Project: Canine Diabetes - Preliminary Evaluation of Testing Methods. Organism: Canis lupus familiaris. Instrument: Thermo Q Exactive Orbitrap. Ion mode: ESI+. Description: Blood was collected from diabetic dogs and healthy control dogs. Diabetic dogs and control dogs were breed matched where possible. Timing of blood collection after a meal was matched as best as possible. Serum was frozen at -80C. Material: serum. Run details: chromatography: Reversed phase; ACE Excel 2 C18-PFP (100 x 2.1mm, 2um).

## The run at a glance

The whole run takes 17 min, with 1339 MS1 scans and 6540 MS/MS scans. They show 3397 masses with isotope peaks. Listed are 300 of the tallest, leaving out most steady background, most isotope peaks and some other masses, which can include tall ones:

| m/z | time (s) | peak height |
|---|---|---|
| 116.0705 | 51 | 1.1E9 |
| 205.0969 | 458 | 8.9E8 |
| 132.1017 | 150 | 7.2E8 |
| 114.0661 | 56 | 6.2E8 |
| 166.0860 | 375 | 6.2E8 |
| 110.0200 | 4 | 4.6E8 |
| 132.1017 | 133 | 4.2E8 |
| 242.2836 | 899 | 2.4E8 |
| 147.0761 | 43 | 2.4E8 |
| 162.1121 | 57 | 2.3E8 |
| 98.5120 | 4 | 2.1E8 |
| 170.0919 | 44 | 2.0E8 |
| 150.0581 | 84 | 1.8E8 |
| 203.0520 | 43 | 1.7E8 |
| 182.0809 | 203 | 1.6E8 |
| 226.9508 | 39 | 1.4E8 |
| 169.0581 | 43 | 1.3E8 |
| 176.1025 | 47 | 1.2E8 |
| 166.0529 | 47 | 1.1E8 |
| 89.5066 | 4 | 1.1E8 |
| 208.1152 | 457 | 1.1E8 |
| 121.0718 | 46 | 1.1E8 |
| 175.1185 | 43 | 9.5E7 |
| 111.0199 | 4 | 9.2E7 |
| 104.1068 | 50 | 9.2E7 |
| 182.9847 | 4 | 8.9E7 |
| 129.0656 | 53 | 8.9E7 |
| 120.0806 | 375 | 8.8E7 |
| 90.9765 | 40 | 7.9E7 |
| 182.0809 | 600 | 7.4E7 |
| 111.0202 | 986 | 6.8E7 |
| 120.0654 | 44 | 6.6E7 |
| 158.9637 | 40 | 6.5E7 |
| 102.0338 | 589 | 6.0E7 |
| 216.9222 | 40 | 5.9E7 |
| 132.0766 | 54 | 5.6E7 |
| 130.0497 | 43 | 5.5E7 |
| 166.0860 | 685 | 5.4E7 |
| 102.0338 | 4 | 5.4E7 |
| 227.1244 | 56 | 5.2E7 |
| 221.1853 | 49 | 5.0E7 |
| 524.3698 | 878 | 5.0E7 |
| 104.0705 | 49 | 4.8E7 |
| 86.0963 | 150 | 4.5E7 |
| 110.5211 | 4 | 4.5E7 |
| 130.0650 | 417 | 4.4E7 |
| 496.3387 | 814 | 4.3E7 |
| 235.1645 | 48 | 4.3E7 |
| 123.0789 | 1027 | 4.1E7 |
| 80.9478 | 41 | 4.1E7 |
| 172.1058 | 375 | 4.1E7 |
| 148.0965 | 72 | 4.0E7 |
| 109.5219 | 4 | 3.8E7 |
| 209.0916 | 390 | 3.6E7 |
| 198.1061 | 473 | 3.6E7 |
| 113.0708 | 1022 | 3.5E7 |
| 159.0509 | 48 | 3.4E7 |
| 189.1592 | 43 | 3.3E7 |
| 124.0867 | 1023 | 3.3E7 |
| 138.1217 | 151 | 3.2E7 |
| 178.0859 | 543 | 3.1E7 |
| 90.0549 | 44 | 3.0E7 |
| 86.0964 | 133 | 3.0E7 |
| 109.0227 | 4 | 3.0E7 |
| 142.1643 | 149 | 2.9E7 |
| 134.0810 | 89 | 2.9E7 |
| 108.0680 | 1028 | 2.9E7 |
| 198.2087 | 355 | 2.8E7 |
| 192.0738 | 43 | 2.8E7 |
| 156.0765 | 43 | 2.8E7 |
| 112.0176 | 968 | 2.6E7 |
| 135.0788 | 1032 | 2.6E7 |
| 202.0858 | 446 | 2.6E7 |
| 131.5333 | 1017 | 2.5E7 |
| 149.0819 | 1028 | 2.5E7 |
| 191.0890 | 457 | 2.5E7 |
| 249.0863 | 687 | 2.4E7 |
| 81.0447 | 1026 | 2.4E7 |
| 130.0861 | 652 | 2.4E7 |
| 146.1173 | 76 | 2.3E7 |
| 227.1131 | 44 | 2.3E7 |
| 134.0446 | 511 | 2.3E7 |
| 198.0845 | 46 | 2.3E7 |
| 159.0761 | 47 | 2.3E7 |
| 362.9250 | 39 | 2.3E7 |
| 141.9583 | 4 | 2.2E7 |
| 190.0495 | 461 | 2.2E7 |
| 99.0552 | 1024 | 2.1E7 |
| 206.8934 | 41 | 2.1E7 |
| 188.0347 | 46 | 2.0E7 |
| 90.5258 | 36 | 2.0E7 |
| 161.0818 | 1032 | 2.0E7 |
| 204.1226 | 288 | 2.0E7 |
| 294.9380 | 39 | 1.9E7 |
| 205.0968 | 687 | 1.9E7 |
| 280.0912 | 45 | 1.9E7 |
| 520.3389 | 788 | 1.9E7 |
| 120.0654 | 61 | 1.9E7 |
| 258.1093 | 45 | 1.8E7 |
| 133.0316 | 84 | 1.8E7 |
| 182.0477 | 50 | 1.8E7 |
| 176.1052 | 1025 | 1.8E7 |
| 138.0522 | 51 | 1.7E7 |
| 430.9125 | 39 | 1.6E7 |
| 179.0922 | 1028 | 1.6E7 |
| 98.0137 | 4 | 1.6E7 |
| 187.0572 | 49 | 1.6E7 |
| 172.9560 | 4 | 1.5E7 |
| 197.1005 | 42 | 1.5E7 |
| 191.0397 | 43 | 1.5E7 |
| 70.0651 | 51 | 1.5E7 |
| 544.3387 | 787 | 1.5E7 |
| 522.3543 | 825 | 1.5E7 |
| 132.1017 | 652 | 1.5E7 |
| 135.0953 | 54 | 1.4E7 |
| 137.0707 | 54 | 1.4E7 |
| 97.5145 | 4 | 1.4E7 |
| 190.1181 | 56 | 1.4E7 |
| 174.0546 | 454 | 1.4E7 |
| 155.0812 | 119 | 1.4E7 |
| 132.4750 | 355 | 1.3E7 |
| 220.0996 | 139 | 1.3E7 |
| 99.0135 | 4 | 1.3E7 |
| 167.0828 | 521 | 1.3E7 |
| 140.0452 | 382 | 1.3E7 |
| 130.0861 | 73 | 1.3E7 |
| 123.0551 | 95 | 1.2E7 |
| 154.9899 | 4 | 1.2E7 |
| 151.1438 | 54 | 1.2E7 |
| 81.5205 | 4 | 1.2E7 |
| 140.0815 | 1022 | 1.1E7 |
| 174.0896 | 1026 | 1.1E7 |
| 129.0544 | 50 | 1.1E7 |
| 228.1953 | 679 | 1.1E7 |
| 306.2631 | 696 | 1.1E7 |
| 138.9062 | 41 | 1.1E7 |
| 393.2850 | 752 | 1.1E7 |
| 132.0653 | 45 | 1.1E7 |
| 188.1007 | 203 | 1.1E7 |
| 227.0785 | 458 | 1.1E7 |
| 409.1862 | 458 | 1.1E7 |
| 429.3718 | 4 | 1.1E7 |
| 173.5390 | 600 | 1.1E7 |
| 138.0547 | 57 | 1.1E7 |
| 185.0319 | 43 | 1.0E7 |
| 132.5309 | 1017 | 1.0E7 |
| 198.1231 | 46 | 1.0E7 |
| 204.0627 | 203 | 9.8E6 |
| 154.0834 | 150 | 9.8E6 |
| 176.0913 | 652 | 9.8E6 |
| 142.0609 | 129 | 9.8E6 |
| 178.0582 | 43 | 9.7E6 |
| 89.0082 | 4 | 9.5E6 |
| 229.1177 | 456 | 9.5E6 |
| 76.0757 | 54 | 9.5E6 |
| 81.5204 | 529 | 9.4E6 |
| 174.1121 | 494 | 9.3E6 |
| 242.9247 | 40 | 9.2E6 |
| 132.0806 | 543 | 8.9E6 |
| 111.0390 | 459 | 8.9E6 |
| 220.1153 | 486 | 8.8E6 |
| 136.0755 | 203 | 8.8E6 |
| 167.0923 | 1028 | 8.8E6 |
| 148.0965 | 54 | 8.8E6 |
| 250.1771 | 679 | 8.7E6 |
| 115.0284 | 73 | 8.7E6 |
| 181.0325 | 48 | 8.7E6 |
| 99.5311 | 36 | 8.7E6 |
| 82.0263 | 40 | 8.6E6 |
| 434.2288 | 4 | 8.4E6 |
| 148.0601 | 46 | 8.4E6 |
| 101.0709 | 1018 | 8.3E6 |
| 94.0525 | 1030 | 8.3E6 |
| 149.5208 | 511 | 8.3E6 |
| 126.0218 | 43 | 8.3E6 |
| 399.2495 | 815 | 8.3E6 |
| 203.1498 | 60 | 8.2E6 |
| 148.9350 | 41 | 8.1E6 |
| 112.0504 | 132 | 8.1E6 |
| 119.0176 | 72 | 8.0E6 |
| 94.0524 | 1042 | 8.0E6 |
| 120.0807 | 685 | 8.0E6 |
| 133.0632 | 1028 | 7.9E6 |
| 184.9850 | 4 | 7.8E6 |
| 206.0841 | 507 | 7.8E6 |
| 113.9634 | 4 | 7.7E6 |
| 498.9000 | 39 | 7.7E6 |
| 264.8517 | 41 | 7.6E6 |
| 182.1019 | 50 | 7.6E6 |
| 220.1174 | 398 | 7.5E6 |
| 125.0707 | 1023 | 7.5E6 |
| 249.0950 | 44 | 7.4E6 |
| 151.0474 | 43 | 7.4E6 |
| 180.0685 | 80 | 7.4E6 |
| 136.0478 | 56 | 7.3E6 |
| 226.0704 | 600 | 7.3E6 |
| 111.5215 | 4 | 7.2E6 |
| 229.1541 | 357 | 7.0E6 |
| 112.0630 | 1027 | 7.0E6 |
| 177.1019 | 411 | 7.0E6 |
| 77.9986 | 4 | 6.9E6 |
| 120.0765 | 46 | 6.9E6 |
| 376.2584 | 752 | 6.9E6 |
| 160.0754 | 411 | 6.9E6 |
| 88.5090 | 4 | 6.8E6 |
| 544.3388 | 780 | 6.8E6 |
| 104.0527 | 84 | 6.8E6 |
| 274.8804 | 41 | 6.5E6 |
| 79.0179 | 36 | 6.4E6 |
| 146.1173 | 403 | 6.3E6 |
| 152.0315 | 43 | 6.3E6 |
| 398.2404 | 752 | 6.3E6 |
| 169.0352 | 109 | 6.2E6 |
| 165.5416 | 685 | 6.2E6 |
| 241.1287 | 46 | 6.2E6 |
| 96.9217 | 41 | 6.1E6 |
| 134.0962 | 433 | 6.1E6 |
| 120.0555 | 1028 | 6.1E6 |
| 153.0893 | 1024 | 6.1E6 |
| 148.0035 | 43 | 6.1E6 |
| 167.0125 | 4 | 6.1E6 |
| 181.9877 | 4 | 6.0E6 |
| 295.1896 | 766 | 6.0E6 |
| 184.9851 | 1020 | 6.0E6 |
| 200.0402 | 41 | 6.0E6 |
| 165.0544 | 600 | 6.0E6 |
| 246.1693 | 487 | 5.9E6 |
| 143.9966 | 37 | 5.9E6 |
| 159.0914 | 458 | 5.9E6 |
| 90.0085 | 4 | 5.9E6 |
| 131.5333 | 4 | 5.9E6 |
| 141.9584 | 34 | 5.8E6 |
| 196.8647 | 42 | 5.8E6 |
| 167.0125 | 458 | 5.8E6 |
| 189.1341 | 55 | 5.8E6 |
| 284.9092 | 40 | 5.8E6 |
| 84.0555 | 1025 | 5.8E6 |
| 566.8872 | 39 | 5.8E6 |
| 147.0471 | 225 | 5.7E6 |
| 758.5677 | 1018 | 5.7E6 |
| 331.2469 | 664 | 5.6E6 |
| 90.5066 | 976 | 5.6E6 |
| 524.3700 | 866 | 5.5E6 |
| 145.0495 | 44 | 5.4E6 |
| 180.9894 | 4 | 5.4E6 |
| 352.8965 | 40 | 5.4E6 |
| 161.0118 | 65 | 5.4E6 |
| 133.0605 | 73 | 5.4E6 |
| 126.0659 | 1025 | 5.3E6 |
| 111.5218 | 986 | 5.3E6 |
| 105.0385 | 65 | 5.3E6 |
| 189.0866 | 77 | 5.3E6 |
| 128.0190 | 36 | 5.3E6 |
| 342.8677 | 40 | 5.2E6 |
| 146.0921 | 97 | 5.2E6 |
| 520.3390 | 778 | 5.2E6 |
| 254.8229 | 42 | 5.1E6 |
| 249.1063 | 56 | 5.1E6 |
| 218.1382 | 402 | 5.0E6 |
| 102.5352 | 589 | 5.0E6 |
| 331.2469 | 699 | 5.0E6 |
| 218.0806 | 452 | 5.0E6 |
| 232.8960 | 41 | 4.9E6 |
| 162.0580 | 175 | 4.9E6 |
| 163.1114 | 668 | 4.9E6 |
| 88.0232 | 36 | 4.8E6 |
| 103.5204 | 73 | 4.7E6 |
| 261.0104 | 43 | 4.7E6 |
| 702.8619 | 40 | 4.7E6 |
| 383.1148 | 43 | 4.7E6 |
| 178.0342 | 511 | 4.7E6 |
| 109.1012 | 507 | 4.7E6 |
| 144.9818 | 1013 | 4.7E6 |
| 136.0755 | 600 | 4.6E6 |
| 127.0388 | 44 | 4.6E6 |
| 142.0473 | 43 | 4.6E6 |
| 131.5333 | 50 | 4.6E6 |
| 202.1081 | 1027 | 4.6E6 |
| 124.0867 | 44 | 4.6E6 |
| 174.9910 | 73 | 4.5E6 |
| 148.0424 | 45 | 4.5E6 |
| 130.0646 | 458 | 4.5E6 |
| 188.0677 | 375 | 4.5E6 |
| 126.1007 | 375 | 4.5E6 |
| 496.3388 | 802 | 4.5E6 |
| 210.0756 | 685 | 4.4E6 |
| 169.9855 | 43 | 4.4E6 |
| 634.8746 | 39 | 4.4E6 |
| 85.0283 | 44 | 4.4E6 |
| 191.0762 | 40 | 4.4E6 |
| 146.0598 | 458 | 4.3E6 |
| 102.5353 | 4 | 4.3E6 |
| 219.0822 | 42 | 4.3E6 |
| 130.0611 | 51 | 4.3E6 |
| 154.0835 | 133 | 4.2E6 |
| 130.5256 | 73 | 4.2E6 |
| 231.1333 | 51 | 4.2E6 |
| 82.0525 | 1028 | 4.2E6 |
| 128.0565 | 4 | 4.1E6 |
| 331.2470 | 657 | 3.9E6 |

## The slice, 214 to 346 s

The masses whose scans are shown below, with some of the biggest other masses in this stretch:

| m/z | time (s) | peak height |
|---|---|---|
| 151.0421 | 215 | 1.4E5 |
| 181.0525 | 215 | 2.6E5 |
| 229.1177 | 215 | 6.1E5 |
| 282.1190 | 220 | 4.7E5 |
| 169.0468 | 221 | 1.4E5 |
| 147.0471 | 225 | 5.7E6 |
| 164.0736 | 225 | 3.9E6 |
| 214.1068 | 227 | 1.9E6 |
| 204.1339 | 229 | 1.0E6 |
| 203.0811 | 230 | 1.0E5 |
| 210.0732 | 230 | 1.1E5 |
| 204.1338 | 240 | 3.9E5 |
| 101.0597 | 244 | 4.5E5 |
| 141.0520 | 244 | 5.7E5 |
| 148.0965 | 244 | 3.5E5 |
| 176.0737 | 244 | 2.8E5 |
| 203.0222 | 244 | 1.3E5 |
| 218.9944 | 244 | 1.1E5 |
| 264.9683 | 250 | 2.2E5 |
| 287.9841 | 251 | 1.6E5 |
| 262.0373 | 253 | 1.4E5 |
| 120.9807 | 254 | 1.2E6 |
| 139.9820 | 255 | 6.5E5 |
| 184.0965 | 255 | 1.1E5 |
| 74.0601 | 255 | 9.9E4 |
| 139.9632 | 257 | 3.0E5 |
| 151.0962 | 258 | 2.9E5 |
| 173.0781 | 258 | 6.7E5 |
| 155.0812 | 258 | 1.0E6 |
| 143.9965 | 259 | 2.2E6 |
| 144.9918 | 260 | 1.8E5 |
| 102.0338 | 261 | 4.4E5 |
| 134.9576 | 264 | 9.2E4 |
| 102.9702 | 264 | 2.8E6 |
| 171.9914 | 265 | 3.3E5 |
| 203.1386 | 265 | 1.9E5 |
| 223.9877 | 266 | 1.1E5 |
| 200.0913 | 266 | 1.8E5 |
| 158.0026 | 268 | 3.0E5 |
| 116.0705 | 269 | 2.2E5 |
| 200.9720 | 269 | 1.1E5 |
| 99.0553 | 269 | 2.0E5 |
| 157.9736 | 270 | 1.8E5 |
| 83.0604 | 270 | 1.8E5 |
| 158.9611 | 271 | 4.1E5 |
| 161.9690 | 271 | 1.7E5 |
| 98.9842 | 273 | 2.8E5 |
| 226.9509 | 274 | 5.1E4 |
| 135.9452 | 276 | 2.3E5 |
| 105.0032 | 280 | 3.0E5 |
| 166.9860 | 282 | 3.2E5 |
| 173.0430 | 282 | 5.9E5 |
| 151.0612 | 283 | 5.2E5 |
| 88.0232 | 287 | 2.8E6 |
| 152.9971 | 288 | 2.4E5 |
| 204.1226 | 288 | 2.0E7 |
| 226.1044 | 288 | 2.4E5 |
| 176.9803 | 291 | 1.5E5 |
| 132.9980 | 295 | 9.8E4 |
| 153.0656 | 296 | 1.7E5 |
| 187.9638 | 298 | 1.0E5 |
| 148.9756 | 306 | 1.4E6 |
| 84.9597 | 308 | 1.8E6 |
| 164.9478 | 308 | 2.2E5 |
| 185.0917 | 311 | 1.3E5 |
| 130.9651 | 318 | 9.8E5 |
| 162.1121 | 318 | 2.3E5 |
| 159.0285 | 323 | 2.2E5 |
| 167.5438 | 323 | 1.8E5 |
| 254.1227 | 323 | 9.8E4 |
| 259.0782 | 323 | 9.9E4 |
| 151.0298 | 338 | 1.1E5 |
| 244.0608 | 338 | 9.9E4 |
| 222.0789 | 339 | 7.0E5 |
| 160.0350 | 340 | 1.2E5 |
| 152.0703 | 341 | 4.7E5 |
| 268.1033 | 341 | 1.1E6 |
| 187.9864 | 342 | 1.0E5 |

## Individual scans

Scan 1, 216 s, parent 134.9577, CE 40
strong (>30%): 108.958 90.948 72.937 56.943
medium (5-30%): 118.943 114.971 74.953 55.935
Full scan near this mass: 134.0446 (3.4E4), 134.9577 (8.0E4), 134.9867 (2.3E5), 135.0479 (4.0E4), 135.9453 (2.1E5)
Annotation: Likely inorganic or metal-containing ion. Confidence 0.80. The spectrum may be mixed.

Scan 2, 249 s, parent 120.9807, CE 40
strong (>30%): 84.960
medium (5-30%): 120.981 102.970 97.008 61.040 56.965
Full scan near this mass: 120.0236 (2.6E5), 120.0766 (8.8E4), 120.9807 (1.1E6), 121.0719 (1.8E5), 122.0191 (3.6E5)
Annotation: Likely inorganic or metal-containing ion. Confidence 0.80.

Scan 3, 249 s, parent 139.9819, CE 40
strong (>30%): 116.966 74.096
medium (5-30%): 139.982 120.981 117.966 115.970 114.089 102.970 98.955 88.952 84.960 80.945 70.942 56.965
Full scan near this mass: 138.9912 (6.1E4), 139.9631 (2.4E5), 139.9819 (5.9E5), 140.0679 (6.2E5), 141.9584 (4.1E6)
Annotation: Likely inorganic or metal-containing ion. Confidence 0.80. The spectrum may be mixed.

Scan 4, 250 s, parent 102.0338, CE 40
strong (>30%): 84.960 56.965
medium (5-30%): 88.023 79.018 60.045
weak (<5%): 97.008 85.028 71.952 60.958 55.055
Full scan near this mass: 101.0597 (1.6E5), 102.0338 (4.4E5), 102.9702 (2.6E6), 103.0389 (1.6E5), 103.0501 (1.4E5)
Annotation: No annotation.

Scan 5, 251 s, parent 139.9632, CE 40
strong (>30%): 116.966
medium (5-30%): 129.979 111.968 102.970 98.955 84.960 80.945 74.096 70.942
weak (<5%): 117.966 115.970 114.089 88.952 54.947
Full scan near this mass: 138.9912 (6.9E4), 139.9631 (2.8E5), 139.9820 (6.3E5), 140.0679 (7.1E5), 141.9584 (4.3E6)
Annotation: Likely inorganic or metal-containing ion. Confidence 0.80. The spectrum may be mixed.

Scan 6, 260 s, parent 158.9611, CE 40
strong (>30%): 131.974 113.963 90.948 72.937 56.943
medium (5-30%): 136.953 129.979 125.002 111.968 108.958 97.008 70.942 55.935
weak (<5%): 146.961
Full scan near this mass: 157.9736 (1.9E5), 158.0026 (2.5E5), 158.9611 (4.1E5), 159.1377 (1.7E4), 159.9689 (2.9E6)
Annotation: Likely inorganic or metal-containing ion. Confidence 0.80.

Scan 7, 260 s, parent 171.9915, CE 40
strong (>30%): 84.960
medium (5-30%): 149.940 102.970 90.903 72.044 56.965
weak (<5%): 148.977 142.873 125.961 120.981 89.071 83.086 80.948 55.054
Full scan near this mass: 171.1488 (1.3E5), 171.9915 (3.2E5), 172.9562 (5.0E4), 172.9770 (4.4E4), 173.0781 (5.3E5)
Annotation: Likely inorganic or metal-containing ion. Confidence 0.80.

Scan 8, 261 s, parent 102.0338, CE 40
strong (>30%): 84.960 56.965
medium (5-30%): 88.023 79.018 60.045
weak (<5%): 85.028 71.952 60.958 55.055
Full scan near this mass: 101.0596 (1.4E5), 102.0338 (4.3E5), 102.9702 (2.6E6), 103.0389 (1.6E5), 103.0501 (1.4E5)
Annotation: Unknown.

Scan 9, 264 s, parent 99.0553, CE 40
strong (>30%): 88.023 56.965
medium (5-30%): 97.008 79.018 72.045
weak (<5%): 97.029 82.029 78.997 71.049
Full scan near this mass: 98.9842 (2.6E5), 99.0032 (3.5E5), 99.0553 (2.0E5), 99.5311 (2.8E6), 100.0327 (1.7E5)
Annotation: Ion formula probably C4H7N2O+. This spectrum alone may not be enough to confirm it. Some main peaks are unassigned, so the spectrum may be mixed. The spectrum may be mixed.

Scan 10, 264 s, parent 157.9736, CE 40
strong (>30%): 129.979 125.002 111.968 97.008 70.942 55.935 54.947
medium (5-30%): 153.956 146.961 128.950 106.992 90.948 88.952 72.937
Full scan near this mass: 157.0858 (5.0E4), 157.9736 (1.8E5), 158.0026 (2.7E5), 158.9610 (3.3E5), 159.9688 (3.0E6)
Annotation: Likely inorganic or metal-containing ion. Confidence 0.80. The spectrum may be mixed.

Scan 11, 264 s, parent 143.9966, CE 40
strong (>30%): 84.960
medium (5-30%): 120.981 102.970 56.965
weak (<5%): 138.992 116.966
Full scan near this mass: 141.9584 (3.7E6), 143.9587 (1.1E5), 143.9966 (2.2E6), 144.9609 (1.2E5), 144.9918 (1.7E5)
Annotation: Probably not a sample metabolite as such: calcium adduct ion, CaC4H5N2Na+. Confidence 0.80.

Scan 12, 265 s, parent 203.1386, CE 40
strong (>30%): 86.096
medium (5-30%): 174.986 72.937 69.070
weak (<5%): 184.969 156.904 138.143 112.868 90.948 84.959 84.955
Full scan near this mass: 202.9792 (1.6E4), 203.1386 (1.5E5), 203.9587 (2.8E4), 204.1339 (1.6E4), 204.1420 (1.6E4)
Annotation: Ion formula probably C9H19N2O3+. Confidence 0.87. Class: Carboxylic acids and derivatives.
Possible structures for C9H18N2O3 [M+H]+ (probability):
  Leu-ala, CC(C)CC(N)C(=O)NC(C)C(=O)O 44%
  Ala-Ile, CCC(C)C(NC(=O)C(C)N)C(=O)O 7%
  H-ile-ala-oh, CCC(C)C(N)C(=O)NC(C)C(=O)O 4%
  2-[[(2S)-2-aminohexanoyl]amino]propanoic acid, CCCCC(N)C(=O)NC(C)C(=O)O 3%
  Ala-Leu, CC(C)CC(NC(=O)C(C)N)C(=O)O 3%
  none of these 39%
Peak assignments:
  86.096 C5H12N+
  69.070 C5H9+

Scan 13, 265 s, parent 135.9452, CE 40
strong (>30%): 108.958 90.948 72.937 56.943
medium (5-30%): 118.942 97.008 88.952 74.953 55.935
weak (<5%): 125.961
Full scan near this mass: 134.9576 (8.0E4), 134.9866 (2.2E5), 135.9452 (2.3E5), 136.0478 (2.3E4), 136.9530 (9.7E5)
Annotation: Likely inorganic or metal-containing ion. Confidence 0.80.

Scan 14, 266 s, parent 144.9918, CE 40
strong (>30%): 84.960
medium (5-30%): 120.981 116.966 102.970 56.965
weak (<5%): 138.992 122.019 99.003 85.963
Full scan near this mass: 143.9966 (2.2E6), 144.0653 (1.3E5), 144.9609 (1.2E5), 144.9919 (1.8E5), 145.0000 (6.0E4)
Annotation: Likely inorganic or metal-containing ion. Confidence 0.80. The spectrum may be mixed.

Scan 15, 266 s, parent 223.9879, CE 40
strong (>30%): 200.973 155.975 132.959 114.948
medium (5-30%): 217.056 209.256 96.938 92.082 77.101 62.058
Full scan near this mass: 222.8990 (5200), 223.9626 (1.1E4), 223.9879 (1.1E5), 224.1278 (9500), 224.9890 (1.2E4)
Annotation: Likely inorganic or metal-containing ion. Confidence 0.65.

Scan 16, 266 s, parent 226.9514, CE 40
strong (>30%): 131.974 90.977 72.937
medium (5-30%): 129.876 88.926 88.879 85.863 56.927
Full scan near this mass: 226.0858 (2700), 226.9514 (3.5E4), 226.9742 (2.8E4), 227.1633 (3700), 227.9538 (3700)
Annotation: Likely salt cluster ion. Confidence 0.65.

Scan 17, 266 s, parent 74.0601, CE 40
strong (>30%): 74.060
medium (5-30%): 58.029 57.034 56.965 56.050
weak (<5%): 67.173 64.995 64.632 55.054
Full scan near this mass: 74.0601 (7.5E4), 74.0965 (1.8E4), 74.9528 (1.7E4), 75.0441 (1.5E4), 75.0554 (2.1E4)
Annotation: Likely formula C3H7NO ([M+H]+, ion C3H8NO+). Confidence 0.97.
Possible structures for C3H7NO [M+H]+ (probability):
  Aminoacetone, CC(=O)CN 43%
  Propanamide, CCC(N)=O 4%
  3-Aminopropanal, NCCC=O 3%
  none of these 50%
Peak assignments:
  74.060 precursor
  58.029 C2H4NO+
  57.034 C3H5O+
  56.050 C3H6N+

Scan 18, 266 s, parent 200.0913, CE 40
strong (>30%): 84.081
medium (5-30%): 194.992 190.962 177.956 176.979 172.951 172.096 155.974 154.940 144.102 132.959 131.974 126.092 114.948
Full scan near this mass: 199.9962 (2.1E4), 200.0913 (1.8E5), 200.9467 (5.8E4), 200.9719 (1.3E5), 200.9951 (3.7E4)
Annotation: Ion formula probably C9H14NO4+. Confidence 0.60.
Possible structures for C9H13NO4 [M+H]+ (probability):
  1-(2-oxopropanoyl)piperidine-2-carboxylic acid, CC(=O)C(=O)N1CCCCC1C(=O)O 6%
  methyl 1-oxaldehydoylpiperidine-2-carboxylate, COC(=O)C1CCCCN1C(=O)C=O 4%
  none of these 90%
Peak assignments:
  172.096 C8H14NO3+
  144.102 C7H14NO2+
  126.092 C7H12NO+
  84.081 C5H10N+

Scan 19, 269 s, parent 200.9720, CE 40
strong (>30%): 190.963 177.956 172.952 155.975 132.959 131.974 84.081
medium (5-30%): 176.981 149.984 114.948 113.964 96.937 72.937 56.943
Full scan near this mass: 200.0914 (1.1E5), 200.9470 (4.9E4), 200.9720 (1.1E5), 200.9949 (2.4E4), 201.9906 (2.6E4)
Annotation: Likely inorganic or metal-containing ion. Confidence 0.80.

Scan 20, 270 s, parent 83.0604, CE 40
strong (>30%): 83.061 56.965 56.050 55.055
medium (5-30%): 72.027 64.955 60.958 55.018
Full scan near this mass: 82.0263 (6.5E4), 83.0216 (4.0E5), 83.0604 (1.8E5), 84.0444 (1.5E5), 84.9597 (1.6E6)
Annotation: [M+H]+ of C4H6N2; best candidate, uncertain: Fomepizole, Cc1cn[nH]c1. The spectrum may be mixed.

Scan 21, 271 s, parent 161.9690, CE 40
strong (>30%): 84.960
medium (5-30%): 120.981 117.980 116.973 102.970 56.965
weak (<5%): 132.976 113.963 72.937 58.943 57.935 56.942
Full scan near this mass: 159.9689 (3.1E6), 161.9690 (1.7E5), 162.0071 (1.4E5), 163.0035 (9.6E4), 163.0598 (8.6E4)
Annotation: Likely inorganic or metal-containing ion. Confidence 0.80. The spectrum may be mixed.

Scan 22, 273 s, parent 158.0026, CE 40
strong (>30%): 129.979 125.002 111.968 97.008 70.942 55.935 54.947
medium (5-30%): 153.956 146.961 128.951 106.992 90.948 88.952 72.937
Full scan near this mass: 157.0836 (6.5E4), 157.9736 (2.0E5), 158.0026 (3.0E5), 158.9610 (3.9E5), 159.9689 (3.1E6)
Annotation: Likely inorganic or metal-containing ion. Confidence 0.80.

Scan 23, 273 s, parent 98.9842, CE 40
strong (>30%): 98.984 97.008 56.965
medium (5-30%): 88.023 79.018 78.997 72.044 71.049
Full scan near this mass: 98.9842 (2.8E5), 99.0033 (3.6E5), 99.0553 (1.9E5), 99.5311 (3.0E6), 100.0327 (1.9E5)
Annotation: Unknown. The spectrum may be mixed.

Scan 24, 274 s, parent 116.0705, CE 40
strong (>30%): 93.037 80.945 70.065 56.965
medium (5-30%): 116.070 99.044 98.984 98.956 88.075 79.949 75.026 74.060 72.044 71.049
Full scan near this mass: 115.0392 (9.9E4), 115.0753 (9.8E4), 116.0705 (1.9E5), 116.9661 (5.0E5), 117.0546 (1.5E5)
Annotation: Ion formula probably C5H10NO2+. Some main peaks are unassigned, so the spectrum may be mixed. The spectrum may be mixed.

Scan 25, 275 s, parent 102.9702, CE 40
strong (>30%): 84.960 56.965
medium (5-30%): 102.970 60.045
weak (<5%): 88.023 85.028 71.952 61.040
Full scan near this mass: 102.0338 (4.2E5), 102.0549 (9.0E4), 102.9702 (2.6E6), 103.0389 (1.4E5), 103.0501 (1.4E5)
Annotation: Neutral losses: H2O to 84.960, CH2O2 to 56.965.

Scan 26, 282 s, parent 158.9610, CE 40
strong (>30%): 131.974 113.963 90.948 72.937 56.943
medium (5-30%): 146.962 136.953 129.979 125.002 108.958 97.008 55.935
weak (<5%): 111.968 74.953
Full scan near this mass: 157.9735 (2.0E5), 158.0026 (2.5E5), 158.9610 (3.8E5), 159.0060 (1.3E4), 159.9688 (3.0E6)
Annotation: Likely inorganic or metal-containing ion. Confidence 0.80.

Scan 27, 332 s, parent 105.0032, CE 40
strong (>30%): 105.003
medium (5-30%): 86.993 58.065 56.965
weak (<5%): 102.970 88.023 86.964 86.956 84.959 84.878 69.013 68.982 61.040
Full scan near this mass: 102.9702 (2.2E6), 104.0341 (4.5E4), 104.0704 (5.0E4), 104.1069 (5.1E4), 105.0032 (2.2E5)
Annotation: Neutral losses: H2O to 86.993, 2 H2O to 68.982.

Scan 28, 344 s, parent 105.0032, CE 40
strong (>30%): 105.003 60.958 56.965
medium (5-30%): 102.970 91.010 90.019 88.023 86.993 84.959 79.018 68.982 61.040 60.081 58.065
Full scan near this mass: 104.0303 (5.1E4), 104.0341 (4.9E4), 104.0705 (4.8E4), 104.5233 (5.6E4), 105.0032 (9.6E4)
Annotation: Neutral losses: H2O to 86.993.

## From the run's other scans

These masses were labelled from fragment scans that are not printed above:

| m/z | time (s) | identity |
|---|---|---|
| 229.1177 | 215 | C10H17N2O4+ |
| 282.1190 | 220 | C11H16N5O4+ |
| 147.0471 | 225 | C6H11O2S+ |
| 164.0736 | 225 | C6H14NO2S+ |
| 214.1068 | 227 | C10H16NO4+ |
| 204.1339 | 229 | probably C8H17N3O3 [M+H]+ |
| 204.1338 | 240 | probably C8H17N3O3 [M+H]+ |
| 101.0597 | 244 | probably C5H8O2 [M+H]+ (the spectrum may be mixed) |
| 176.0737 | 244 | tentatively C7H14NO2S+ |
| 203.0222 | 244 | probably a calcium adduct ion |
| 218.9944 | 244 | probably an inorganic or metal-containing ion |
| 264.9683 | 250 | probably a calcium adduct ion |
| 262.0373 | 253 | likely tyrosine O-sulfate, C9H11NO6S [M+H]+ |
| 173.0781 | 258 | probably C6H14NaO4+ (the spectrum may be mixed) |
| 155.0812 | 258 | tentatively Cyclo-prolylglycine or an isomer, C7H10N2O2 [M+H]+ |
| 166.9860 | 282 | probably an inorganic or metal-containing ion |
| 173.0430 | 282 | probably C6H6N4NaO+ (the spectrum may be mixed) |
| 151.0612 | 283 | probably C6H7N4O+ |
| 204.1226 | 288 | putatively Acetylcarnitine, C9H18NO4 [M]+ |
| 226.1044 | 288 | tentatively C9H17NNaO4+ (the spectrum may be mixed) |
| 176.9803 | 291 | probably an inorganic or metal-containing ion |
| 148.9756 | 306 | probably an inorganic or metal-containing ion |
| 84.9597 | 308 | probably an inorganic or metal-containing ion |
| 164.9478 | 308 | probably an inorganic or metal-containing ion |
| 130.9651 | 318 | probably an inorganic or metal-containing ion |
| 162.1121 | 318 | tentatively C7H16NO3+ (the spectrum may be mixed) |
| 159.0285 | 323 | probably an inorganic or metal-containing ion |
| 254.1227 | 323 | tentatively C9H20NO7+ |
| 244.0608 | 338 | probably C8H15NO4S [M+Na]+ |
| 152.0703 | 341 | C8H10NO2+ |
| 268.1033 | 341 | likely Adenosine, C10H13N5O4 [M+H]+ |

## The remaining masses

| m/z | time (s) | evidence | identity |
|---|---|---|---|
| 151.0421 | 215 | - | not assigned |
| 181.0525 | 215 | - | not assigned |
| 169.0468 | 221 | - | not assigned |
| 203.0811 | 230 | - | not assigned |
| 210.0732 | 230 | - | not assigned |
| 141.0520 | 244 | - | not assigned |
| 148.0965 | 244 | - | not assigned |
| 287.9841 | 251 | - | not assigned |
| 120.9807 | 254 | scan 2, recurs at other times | probably an inorganic or metal-containing ion (perhaps background, or a peak's tail) |
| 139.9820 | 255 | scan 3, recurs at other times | probably an inorganic or metal-containing ion (perhaps background, or a peak's tail) |
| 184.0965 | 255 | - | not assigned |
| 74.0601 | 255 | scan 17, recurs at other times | probably C3H7NO [M+H]+ (perhaps background, or a peak's tail) |
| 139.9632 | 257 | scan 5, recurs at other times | probably an inorganic or metal-containing ion (perhaps background, or a peak's tail) |
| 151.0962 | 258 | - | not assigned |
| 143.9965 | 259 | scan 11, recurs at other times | probably a calcium adduct ion (perhaps background, or a peak's tail) |
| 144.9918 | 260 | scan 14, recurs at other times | probably an inorganic or metal-containing ion (perhaps background, or a peak's tail) |
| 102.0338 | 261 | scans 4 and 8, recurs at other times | not assigned (perhaps background, or a peak's tail) |
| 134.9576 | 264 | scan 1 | probably an inorganic or metal-containing ion |
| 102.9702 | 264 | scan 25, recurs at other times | not assigned (perhaps background, or a peak's tail) |
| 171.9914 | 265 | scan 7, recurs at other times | probably an inorganic or metal-containing ion (perhaps background, or a peak's tail) |
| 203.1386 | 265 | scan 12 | tentatively C9H19N2O3+ |
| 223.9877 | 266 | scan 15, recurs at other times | probably an inorganic or metal-containing ion (perhaps background, or a peak's tail) |
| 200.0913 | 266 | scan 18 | tentatively C9H14NO4+ |
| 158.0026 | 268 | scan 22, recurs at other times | probably an inorganic or metal-containing ion (perhaps background, or a peak's tail) |
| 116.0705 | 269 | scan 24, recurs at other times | tentatively C5H10NO2+ (the spectrum may be mixed) (perhaps background, or a peak's tail) |
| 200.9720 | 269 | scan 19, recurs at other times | probably an inorganic or metal-containing ion (perhaps background, or a peak's tail) |
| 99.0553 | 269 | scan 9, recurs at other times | tentatively C4H7N2O+ (the spectrum may be mixed) (perhaps background, or a peak's tail) |
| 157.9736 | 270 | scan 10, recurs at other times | probably an inorganic or metal-containing ion (perhaps background, or a peak's tail) |
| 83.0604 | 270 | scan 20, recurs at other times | tentatively Fomepizole, C4H6N2 [M+H]+ (the spectrum may be mixed) (perhaps background, or a peak's tail) |
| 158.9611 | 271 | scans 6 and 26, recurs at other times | probably an inorganic or metal-containing ion (perhaps background, or a peak's tail) |
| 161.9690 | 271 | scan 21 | probably an inorganic or metal-containing ion |
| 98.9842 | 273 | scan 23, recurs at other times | not assigned (perhaps background, or a peak's tail) |
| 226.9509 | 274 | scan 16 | probably a salt cluster ion |
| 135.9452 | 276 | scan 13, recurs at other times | probably an inorganic or metal-containing ion (perhaps background, or a peak's tail) |
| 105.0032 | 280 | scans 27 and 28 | not assigned |
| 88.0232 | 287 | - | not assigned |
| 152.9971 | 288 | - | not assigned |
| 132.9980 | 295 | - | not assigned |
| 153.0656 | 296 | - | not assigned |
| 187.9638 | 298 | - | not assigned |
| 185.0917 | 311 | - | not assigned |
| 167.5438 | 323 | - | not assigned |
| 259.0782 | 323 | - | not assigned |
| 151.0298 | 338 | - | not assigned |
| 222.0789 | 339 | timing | probably [M+H]+ of the molecule that gives 244.0608 (C8H15NO4S) |
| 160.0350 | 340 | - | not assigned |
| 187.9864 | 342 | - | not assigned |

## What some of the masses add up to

- At 338 s, 2 masses probably come from one molecule, C8H15NO4S: 244.0608 [M+Na]+ and 222.0789 [M+H]+.